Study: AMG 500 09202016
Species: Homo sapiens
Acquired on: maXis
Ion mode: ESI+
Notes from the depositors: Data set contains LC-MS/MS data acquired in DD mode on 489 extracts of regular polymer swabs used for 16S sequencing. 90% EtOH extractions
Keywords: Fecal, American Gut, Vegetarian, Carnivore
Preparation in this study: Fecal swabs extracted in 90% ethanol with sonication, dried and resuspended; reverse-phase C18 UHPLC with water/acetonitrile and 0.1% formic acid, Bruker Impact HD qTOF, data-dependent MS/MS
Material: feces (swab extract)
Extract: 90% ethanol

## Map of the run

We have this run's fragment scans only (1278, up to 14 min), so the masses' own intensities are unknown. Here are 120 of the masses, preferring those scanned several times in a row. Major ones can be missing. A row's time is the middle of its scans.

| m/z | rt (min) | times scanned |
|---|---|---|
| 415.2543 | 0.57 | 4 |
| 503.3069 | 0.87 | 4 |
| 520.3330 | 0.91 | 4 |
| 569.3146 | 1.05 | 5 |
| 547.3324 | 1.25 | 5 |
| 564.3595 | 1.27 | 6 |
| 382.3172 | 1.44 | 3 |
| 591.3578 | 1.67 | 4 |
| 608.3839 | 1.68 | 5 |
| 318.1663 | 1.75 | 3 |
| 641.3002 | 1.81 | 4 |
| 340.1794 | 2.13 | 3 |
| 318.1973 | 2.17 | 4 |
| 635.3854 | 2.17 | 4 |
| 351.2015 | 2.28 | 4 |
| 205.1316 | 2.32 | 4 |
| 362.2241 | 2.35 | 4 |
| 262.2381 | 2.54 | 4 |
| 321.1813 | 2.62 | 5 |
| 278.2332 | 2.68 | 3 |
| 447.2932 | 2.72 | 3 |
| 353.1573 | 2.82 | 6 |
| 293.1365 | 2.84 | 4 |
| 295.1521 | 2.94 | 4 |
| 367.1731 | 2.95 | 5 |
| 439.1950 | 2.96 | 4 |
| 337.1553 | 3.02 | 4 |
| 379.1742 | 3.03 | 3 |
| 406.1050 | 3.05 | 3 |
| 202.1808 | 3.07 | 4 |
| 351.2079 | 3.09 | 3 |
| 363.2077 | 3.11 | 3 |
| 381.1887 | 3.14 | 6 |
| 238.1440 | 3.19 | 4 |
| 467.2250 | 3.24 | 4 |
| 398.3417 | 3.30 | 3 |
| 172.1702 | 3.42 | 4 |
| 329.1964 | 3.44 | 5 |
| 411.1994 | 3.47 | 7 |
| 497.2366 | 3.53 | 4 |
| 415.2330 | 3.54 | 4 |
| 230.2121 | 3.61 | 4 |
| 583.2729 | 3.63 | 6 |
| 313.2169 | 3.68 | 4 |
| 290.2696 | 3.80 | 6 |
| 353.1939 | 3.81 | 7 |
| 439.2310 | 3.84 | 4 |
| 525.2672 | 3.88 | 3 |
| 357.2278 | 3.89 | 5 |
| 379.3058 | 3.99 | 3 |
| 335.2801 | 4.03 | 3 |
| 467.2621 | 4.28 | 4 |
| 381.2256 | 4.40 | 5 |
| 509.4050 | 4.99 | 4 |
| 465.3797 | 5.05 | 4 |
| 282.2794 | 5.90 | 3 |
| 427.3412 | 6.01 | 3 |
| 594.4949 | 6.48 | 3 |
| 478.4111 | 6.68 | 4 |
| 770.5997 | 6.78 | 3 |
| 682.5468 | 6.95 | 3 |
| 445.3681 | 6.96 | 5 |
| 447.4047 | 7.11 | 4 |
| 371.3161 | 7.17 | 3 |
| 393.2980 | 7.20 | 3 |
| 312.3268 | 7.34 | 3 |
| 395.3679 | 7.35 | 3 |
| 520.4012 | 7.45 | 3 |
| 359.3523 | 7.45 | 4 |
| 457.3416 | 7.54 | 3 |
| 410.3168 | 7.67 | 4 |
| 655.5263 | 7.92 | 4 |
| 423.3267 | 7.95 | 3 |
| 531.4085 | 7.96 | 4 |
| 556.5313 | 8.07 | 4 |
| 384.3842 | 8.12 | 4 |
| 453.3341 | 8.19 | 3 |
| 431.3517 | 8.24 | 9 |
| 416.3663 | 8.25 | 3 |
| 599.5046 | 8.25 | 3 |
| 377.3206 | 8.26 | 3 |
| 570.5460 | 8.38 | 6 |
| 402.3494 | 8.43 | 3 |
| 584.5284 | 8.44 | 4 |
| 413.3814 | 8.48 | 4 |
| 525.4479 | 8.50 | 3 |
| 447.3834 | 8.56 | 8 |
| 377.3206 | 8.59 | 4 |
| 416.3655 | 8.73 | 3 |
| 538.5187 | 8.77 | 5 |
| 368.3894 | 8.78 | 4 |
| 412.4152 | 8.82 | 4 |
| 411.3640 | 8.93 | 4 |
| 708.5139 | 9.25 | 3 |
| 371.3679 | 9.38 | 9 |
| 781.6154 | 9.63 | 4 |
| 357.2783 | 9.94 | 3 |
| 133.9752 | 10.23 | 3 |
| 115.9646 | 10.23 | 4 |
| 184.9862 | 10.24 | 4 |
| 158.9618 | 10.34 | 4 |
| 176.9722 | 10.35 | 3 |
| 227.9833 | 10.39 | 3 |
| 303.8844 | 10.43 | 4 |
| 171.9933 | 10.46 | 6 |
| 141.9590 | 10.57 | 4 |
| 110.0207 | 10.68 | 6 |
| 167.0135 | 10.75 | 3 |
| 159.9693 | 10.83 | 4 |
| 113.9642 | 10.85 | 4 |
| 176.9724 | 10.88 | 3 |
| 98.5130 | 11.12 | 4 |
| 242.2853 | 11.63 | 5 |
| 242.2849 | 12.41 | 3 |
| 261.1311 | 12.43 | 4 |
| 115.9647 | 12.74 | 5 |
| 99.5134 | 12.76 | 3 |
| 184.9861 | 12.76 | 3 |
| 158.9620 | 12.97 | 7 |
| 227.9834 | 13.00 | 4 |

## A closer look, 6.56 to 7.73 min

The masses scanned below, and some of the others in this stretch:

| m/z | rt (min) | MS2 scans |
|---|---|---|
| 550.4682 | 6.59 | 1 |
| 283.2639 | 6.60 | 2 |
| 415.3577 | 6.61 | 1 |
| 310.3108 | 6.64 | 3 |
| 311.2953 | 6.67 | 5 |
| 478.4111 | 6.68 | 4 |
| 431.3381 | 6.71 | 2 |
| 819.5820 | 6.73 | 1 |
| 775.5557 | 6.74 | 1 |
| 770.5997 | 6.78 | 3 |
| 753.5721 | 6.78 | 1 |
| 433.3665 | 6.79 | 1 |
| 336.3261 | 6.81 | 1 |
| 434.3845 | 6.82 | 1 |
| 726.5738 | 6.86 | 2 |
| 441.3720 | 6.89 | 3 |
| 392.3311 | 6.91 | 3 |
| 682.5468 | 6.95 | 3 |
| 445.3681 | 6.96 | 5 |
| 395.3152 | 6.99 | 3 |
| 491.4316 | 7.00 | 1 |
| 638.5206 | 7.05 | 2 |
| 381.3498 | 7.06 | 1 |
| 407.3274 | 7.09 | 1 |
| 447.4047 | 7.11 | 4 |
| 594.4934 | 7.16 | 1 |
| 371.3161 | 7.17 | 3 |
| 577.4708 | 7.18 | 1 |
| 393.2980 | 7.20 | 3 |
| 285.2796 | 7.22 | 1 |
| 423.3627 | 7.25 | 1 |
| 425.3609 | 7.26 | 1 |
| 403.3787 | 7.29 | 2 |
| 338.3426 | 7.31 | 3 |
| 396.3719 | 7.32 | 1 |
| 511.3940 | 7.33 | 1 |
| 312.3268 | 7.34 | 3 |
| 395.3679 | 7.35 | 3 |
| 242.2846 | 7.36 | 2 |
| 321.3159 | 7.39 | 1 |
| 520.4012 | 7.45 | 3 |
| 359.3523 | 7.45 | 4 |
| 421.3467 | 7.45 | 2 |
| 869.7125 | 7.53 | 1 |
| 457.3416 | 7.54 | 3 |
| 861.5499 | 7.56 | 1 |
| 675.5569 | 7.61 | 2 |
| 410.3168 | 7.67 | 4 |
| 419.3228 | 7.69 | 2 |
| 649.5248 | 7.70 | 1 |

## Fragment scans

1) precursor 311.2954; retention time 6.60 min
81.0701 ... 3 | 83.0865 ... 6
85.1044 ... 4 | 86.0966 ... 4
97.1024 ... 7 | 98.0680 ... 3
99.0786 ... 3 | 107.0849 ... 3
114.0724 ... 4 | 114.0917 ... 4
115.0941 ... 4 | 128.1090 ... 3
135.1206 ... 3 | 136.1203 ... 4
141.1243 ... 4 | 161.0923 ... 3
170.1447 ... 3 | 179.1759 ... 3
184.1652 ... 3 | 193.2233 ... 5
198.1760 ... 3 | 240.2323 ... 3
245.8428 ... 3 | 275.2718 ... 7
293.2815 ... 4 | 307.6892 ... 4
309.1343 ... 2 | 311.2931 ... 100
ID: By mass alone: 97.1024 C7H13+, 86.0966 C5H12N+, 83.0865 C6H11+, 81.0701 C6H9+.

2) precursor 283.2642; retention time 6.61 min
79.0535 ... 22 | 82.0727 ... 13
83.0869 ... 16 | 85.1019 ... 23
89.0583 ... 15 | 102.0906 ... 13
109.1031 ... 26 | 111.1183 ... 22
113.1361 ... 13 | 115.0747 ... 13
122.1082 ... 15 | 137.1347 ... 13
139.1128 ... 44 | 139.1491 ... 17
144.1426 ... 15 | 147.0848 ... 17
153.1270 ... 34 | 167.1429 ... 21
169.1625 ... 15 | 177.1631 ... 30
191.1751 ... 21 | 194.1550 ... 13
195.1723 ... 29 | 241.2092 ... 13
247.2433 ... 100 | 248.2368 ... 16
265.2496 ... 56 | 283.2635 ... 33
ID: Mass differences fit 2 H2O to 247.2433. Fragments: 247.2433 C18H31+, 153.1270 C10H17O+, 139.1128 C9H15O+, 85.1019 C6H13+. Composition C18H35O2+; not identified further.

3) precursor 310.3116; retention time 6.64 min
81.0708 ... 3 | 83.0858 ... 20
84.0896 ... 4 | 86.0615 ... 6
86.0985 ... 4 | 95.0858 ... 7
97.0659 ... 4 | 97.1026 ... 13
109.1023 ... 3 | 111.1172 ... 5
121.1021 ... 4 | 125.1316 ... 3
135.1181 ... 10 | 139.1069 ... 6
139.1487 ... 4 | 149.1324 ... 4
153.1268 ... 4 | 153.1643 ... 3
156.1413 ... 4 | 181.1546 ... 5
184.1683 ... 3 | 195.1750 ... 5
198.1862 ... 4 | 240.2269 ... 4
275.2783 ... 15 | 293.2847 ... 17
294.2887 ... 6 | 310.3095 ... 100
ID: Mass differences fit NH3 to 293.2847. Assigned product ions: 293.2847 C20H37O+, 135.1181 C10H15+, 95.0858 C7H11+, 83.0858 C6H11+. Probably FA 20:1 amide, C20H39NO, as [M+H]+.

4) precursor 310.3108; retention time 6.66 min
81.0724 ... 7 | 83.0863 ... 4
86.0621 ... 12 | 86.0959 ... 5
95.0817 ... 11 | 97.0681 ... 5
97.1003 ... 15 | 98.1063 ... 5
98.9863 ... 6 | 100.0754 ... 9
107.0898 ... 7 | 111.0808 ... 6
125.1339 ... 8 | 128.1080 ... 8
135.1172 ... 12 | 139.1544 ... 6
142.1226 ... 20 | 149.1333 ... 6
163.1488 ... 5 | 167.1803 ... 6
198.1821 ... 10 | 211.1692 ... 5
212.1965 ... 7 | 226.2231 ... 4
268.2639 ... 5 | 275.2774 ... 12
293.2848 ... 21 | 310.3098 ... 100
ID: Mass differences fit NH3 to 293.2848, C3H6 to 268.2639. Assigned ions: 293.2848 C20H37O+, 142.1226 C8H16NO+, 135.1172 C10H15+. Probably FA 20:1 amide, C20H39NO, as [M+H]+.

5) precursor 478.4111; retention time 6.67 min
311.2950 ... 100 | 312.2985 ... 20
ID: Composition C26H56NO6+; not identified further. Some main peaks are unassigned, so the spectrum may be mixed.

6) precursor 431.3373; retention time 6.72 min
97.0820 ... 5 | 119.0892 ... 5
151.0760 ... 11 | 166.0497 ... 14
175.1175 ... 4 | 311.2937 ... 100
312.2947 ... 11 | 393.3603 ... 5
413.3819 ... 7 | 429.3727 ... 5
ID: Assigned product ions: 311.2937 C20H39O2+, 151.0760 C9H11O2+. Tentative composition C24H47O6+.

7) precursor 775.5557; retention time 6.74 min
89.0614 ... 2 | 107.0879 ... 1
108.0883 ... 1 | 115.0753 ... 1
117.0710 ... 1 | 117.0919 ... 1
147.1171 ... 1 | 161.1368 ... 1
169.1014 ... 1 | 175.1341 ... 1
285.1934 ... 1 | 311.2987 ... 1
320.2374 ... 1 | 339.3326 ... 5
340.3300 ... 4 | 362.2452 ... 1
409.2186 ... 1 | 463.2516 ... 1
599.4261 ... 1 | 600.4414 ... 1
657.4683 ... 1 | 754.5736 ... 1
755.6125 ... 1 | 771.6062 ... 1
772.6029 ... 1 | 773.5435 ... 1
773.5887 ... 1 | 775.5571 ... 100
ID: Tentative composition C40H80NaO12+. A better scan would help confirm this.

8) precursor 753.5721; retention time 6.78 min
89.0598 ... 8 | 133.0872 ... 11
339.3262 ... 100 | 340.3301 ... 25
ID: Assigned ions: 339.3262 C22H43O2+, 133.0872 C6H13O3+. Tentative composition C40H81O12+.
Possible structures for C40H80O12 [M+H]+ (probability):
  CCCCCCCCCCCCCCCCCCCC(=O)OCCOCCOCCOCCOCCOCCOCCOCCOCCOCCO (in silico), p=0.20
  other, p=0.80

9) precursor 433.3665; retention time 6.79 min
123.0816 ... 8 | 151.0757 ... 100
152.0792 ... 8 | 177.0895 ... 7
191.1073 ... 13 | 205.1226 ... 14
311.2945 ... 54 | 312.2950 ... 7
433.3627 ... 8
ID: Assigned product ions: 311.2945 C20H39O2+, 205.1226 C13H17O2+, 191.1073 C12H15O2+, 151.0757 C9H11O2+. Tentative composition C28H49O3+.
Possible structures for C28H48O3 [M+H]+ (probability):
  13'-Hydroxy-gamma-tocopherol, Cc1c(O)cc2c(c1C)OC(C)(CCCC(C)CCCC(C)CCCC(C)CO)CC2, p=0.12
  CC1=C(C)C2(O)OC(C)(CCCC(C)CCCC(C)CCCC(C)C)CCC2=CC1=O, p=0.06
  beta-Tocopheryl quinone, CC1=CC(=O)C(C)=C(CCC(C)(O)CCCC(C)CCCC(C)CCCC(C)C)C1=O, p=0.06
  Cc1cc(O)c(C)c2c1OC(C)(CCCC(C)CCCC(C)CCCC(C)CO)CC2 (in silico), p=0.05
  other, p=0.71

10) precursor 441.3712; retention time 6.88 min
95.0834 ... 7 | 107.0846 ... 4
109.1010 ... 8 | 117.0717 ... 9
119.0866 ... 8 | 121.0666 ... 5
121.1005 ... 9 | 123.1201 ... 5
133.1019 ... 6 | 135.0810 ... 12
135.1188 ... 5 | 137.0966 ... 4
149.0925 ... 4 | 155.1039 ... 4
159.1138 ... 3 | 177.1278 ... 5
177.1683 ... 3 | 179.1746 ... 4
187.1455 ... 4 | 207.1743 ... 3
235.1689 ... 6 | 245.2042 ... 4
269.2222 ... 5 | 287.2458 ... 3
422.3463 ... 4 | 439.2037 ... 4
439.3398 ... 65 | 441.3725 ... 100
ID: Tentative composition C30H49O2+. A better scan would help confirm this.

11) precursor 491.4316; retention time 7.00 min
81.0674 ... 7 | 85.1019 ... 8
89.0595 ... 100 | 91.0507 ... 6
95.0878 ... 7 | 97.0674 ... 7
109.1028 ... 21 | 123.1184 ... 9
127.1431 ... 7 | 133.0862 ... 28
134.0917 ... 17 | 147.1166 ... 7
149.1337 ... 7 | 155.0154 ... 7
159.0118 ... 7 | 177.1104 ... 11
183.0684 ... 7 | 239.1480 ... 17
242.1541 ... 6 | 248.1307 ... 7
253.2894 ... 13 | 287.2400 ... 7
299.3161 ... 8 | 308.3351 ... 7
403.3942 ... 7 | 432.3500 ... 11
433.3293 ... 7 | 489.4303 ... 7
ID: Fragments: 253.2894 C18H37+, 239.1480 C10H23O6+. Tentative composition C28H59O6+.
Possible structures for C28H58O6 [M+H]+ (probability):
  2-[2-[2-[2-(2-octadecoxyethoxy)ethoxy]ethoxy]ethoxy]ethanol, CCCCCCCCCCCCCCCCCCOCCOCCOCCOCCOCCO, p=0.14
  CC(C)CCCCCCCCCCCCCCCC(O)COCCOCCOCCOCCO, p=0.03
  other, p=0.83

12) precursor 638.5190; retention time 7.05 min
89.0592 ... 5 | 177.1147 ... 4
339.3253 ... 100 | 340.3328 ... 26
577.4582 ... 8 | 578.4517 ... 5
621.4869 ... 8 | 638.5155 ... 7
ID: Likely formula C34H68O9 ([M+NH4]+, ion C34H72NO9+).
Possible structures for C34H68O9 [M+NH4]+ (probability):
  CCCCCCCCCCCCCCCCCCCC(=O)OCCOCCOCCOCCOCCOCCOCCO (in silico), p=0.18
  CCCCCCCCC=CCCCCCCCCOCCOCCOCCOCCOCCOCCOCCOCCO, p=0.07
  other, p=0.75

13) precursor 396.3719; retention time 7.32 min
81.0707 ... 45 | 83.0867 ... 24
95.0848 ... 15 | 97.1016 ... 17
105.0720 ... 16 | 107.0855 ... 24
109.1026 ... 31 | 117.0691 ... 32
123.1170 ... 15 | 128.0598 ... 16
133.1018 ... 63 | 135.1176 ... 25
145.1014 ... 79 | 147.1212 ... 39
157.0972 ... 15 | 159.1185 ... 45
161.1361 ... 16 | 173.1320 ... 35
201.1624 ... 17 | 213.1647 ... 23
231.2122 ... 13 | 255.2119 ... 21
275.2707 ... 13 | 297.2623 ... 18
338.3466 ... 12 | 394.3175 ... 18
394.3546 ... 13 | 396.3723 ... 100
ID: Tentative composition C29H47+. What was isolated is the M+1 isotope of that ion.

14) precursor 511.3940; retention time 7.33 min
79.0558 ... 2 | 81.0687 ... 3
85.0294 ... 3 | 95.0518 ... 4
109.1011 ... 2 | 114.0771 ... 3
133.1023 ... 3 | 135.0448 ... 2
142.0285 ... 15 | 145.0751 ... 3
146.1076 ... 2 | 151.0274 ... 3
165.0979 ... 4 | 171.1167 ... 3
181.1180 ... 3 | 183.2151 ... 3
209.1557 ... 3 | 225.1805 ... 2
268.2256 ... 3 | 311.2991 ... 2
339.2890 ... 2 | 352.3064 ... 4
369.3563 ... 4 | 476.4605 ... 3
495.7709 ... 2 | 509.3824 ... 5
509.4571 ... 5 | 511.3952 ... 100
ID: By mass alone: 171.1167 C13H15+, 133.1023 C10H13+, 109.1011 C8H13+, 85.0294 C4H5O2+.

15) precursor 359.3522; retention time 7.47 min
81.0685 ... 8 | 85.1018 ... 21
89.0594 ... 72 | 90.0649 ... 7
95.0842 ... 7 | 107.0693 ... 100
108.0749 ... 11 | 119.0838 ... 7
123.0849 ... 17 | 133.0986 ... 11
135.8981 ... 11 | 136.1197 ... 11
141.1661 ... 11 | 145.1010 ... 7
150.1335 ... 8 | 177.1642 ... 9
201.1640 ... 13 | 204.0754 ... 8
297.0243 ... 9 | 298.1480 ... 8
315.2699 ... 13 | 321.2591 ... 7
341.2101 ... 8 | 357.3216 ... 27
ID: Tentative composition C22H47O3+. A better scan would help confirm this.

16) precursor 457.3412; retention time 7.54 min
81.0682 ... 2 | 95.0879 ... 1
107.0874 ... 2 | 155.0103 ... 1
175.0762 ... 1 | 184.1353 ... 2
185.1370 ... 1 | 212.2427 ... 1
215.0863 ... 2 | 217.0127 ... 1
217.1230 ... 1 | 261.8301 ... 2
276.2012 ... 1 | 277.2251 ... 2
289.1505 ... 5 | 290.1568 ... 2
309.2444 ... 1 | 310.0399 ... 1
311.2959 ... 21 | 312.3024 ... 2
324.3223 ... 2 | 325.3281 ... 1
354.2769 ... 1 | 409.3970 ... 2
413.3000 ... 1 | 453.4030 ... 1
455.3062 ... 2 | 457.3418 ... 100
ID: Tentative composition C24H51NaO4P+. Another ion of the same compound would help confirm this.

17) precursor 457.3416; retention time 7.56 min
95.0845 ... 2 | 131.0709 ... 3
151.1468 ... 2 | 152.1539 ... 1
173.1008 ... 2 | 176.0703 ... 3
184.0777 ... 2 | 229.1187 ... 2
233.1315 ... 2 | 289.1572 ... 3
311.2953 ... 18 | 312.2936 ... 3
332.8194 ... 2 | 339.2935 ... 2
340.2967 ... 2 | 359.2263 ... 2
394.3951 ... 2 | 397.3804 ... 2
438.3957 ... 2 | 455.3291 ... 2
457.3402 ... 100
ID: Tentative composition C24H51NaO4P+. Another ion of the same compound would help confirm this.

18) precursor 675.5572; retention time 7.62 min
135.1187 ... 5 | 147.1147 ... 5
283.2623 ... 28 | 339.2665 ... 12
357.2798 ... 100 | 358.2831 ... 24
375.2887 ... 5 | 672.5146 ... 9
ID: Fragments: 375.2887 C24H39O3+, 357.2798 C24H37O2+, 283.2623 C18H35O2+. Likely formula C42H74O6 ([M+H]+, ion C42H75O6+). Likely class: Steroids and steroid derivatives.
Possible structures for C42H74O6 [M+H]+ (probability):
  CCCCCCC(O)CCCCCCCCCCC(=O)OC1CCC2(C)C(CCC3C2CC(O)C2(C)C(C(C)CCC(=O)O)CCC32)C1 (in silico), p=0.08
  CCCCCCC(O)CCCCCCCCCCC(=O)OC1CCC2(C)C(C1)CC(O)C1C2CCC2(C)C(C(C)CCC(=O)O)CCC12 (in silico), p=0.06
  other, p=0.86

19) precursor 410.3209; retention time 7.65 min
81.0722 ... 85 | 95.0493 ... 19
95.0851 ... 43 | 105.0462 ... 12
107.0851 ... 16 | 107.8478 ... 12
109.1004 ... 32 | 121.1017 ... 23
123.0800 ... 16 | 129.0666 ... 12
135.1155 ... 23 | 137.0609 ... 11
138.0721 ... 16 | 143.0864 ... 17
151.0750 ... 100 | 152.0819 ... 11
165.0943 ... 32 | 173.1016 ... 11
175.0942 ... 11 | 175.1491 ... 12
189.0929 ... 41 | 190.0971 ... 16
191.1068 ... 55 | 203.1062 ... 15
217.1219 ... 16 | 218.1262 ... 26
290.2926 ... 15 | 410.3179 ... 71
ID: By mass alone: 143.0864 C11H11+, 137.0609 C8H9O2+, 121.1017 C9H13+, 107.0851 C8H11+, 95.0851 C7H11+.

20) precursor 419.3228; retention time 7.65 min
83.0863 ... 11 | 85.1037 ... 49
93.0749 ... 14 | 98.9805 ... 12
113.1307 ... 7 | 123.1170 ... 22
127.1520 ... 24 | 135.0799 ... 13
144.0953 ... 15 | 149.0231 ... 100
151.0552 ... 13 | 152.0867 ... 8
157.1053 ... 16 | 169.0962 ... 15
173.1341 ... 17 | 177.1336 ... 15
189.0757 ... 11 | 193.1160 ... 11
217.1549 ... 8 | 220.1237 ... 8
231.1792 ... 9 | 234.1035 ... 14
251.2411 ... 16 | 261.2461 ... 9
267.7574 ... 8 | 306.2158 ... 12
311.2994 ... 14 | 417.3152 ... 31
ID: By mass alone: 173.1341 C13H17+, 123.1170 C9H15+, 83.0863 C6H11+.

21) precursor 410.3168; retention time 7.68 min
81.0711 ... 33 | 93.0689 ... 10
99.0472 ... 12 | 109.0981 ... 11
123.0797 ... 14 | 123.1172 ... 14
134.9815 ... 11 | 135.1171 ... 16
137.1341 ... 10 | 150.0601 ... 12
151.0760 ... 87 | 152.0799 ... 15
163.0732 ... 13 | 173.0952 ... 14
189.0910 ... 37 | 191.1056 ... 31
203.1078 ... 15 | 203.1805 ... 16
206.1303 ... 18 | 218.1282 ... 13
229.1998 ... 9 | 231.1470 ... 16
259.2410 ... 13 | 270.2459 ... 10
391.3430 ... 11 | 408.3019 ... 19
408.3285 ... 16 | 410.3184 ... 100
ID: By mass alone: 135.1171 C10H15+, 123.1172 C9H15+, 81.0711 C6H9+.

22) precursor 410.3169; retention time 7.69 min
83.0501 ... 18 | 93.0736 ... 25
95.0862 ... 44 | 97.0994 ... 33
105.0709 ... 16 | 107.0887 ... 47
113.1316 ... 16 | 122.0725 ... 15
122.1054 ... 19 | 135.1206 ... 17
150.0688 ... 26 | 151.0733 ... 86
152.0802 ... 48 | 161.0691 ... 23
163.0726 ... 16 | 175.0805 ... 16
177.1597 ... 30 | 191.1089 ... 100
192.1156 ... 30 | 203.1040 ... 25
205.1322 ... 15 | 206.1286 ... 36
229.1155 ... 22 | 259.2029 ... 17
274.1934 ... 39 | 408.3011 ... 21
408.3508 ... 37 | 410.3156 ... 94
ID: By mass alone: 105.0709 C8H9+, 95.0862 C7H11+, 83.0501 C5H7O+.

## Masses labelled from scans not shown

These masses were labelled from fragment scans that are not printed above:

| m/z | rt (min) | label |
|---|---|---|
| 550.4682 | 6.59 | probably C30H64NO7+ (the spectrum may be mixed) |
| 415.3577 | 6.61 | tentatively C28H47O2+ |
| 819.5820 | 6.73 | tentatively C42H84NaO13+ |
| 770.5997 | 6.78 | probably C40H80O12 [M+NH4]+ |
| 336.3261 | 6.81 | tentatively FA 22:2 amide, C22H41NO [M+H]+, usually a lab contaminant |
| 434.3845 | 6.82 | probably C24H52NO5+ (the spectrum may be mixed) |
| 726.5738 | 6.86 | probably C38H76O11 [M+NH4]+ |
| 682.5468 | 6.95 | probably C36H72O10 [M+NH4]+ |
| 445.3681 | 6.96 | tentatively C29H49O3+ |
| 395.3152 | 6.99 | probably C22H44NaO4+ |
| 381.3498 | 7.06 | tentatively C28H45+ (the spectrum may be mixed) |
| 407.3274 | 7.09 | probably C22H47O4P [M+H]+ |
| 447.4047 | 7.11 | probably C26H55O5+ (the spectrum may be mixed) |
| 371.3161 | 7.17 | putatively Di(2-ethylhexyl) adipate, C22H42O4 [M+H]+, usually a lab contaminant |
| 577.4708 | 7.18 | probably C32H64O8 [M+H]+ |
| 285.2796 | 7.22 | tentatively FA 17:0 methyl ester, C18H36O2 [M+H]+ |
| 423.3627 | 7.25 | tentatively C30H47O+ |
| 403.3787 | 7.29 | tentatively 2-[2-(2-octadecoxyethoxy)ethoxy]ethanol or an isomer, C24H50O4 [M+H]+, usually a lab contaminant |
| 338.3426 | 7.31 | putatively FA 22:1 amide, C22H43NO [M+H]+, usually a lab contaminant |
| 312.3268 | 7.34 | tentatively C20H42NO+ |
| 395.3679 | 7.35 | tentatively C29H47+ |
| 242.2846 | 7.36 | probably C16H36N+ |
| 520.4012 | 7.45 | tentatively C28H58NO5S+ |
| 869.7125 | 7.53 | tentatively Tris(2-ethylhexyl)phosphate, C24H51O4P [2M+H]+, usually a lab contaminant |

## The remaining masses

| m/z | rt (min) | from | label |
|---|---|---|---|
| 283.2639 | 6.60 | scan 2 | probably C18H35O2+ |
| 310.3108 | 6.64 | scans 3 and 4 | likely FA 20:1 amide, C20H39NO [M+H]+ |
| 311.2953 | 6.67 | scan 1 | unknown |
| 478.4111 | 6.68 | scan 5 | probably C26H56NO6+ (the spectrum may be mixed) |
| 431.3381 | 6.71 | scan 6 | tentatively C24H47O6+ |
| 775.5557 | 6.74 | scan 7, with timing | probably [M+Na]+ of the molecule that gives 770.5997 (C40H80O12) |
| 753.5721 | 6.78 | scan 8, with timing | probably [M+H]+ of the molecule that gives 770.5997 (C40H80O12) |
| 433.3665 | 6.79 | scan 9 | tentatively C28H49O3+ |
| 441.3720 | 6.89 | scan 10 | tentatively C30H49O2+ |
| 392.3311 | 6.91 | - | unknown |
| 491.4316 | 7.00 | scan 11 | tentatively C28H59O6+ |
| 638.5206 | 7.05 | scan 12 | probably C34H68O9 [M+NH4]+ |
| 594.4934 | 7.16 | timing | probably [M+NH4]+ of the molecule that gives 577.4708 (C32H64O8) |
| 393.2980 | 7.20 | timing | probably [M+Na]+ of the molecule that gives 371.3161 (putatively Di(2-ethylhexyl) adipate), usually a lab contaminant |
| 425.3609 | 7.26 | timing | probably [M+Na]+ of the molecule that gives 403.3787 (tentatively 2-[2-(2-octadecoxyethoxy)ethoxy]ethanol or an isomer), usually a lab contaminant |
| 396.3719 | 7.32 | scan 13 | perhaps an isotope peak of C29H47+ |
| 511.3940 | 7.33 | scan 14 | unknown |
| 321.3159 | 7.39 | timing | probably [M+H-NH3]+ of the molecule that gives 338.3426 (putatively FA 22:1 amide), usually a lab contaminant |
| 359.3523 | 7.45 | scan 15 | tentatively C22H47O3+ |
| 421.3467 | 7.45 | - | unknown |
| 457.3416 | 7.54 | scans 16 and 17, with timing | probably [M+Na]+ of the molecule that gives 869.7125 (tentatively Tris(2-ethylhexyl)phosphate), usually a lab contaminant |
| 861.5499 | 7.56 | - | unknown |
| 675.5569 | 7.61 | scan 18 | probably C42H74O6 [M+H]+ |
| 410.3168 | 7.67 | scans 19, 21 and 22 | unknown |
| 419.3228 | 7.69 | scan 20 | unknown |
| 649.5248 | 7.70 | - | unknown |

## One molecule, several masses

- At 6.78 min, 3 masses probably come from one molecule, C40H80O12: 770.5997 [M+NH4]+, 753.5721 [M+H]+ and 775.5557 [M+Na]+.
- At 7.17 min, 2 masses probably come from one molecule, putatively Di(2-ethylhexyl) adipate (C22H42O4), usually a lab contaminant: 371.3161 [M+H]+ and 393.2980 [M+Na]+.
- At 7.18 min, 2 masses probably come from one molecule, C32H64O8: 577.4708 [M+H]+ and 594.4934 [M+NH4]+.
- At 7.29 min, 2 masses probably come from one molecule, tentatively 2-[2-(2-octadecoxyethoxy)ethoxy]ethanol or an isomer (C24H50O4), usually a lab contaminant: 403.3787 [M+H]+ and 425.3609 [M+Na]+.
- At 7.31 min, 2 masses probably come from one molecule, putatively FA 22:1 amide (C22H43NO), usually a lab contaminant: 338.3426 [M+H]+ and 321.3159 [M+H-NH3]+.
- At 7.53 min, 2 masses probably come from one molecule, tentatively Tris(2-ethylhexyl)phosphate (C24H51O4P), usually a lab contaminant: 869.7125 [2M+H]+ and 457.3416 [M+Na]+.